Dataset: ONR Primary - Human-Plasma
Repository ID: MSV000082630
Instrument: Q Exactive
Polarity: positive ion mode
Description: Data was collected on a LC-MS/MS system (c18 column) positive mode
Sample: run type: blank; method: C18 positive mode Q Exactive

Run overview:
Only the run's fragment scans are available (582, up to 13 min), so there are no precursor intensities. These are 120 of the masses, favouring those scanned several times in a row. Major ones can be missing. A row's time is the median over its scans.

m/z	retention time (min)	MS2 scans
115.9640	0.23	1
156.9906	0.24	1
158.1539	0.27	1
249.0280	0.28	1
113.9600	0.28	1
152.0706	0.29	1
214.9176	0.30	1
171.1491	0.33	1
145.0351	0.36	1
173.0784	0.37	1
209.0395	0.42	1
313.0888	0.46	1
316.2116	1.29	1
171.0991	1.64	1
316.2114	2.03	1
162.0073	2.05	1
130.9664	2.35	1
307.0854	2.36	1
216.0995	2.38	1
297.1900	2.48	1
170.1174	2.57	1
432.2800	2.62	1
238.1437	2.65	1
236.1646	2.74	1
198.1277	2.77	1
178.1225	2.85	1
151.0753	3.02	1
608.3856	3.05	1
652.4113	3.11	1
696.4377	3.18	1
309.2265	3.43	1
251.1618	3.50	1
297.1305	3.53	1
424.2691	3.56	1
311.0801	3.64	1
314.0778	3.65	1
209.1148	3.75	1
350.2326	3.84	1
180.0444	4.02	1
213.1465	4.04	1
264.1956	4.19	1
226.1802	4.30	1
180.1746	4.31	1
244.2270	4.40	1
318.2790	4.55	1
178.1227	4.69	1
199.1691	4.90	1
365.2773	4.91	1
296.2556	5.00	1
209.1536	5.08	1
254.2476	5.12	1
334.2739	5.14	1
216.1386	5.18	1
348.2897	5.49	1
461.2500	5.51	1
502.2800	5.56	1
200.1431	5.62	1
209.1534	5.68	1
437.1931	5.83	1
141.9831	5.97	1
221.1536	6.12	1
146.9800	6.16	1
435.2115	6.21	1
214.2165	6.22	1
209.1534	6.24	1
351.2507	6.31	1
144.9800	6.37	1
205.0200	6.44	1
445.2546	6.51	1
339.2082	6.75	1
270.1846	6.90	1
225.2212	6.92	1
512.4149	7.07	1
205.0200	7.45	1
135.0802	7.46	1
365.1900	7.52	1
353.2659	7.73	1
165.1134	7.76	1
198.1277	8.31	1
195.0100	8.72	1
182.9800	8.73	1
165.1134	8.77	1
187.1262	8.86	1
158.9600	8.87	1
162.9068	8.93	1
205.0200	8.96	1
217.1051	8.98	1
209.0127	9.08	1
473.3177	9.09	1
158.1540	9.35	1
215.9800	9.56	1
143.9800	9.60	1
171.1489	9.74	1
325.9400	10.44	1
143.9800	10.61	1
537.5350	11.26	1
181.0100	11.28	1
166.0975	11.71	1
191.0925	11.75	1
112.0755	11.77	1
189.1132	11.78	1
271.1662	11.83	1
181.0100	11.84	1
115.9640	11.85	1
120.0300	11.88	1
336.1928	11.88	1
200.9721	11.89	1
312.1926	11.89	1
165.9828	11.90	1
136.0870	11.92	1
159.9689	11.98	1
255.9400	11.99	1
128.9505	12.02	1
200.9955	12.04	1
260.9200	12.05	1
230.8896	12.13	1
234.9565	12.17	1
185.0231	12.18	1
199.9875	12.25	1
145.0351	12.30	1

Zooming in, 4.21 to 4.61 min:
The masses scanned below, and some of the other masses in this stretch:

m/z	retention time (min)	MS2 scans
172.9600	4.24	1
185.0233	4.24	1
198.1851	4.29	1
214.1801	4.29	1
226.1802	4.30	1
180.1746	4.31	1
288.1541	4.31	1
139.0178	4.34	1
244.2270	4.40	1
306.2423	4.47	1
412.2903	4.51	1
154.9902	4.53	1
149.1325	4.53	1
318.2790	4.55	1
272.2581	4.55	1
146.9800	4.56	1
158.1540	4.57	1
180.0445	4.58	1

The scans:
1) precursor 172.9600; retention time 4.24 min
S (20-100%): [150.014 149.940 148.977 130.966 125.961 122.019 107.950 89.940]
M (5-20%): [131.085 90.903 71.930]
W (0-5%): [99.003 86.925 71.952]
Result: Likely inorganic or metal-containing ion. Confidence 0.80.

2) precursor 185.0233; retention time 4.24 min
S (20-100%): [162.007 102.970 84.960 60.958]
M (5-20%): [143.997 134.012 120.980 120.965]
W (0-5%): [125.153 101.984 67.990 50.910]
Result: Reads as calcium adduct ion (CaC5H9N2O3+). Confidence 0.93.

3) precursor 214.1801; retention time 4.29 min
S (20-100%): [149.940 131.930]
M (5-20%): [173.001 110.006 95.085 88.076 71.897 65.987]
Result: Ion formula probably C12H24NO2+. This spectrum alone may not be enough to confirm it. Much of the strong signal is not assigned to this ion.

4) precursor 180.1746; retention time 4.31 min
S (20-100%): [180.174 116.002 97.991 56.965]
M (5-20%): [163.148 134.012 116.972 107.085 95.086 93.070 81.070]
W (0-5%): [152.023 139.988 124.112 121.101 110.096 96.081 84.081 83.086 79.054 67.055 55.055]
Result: The ion is C12H22N+. Possibly formed in the source. Much of the strong signal is not assigned to this ion.

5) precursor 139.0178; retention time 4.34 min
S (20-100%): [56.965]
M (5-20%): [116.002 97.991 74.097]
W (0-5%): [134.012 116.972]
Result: Likely inorganic or metal-containing ion. Confidence 0.80.

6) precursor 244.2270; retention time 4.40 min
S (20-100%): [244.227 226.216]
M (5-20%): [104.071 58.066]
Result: C14H30NO2+; most likely C14H29NO2 as [M+H]+. No structure assigned. Confidence 0.88.
Peaks: 58.066 = C3H8N+ | 104.071 = C4H10NO2+ | 226.216 = C14H28NO+ | 244.227 = precursor

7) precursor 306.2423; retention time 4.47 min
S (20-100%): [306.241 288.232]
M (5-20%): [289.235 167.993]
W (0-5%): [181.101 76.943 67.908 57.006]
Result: The ion is C19H32NO2+. This scan alone may not settle the call. Confidence 0.97.
Peaks: 288.232 = C19H30NO+ | 306.241 = precursor

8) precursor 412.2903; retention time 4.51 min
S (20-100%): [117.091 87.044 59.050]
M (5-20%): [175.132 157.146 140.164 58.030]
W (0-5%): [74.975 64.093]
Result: Ion formula probably C19H42NO8+. Confidence 0.66.
Ranked candidates for C19H38O8 [M+NH4]+: CC(COC(C)COC(C)COC(C)COC(C)COC(C)CO)OC=O (in silico): 0.10 | CC(O)COC(C)COC(C)COC(C)COC(C)COC(C)COC=O (in silico): 0.06 | other: 0.84
Peaks: 59.050 = C3H7O+ | 87.044 = C4H7O2+ | 117.091 = C6H13O2+ | 175.132 = C9H19O3+

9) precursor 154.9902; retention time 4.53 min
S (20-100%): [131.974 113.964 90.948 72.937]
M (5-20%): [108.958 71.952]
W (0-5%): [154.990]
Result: Likely inorganic or metal-containing ion. Confidence 0.80.

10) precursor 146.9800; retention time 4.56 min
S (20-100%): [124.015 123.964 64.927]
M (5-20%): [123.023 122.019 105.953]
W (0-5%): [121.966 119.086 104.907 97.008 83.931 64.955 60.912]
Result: Likely inorganic or metal-containing ion. This scan alone may not settle the call. Confidence 0.78.

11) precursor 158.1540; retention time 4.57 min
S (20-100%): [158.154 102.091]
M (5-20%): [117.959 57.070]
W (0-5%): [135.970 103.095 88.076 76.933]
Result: C9H20NO+; most likely C9H19NO as [M+H]+. No structure assigned. This scan alone may not settle the call. Confidence 0.92.
Peaks: 57.070 = C4H9+ | 88.076 = C4H10NO+ | 102.091 = C5H12NO+ | 158.154 = precursor

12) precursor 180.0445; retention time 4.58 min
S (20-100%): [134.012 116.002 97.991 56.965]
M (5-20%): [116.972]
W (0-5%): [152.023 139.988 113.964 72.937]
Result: Reads as calcium adduct ion (CaC6H10N3O+). Confidence 0.94.

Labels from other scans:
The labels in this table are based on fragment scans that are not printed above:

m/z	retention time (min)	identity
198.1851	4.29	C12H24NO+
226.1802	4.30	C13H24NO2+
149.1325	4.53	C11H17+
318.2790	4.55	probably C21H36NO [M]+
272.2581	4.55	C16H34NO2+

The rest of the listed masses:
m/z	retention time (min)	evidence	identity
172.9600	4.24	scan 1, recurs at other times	probably an inorganic or metal-containing ion (perhaps background, or a peak's tail)
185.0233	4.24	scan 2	probably a calcium adduct ion
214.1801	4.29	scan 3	tentatively C12H24NO2+ (the spectrum may be mixed)
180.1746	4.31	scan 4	probably C12H22N+ (the spectrum may be mixed)
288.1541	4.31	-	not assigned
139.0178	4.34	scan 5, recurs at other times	probably an inorganic or metal-containing ion (perhaps background, or a peak's tail)
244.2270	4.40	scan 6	probably C14H29NO2 [M+H]+
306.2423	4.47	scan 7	probably C19H32NO2+
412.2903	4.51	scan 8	tentatively C19H42NO8+
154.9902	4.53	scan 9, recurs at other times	probably an inorganic or metal-containing ion (perhaps background, or a peak's tail)
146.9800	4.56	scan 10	probably an inorganic or metal-containing ion
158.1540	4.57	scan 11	probably C9H19NO [M+H]+
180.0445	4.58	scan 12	probably a calcium adduct ion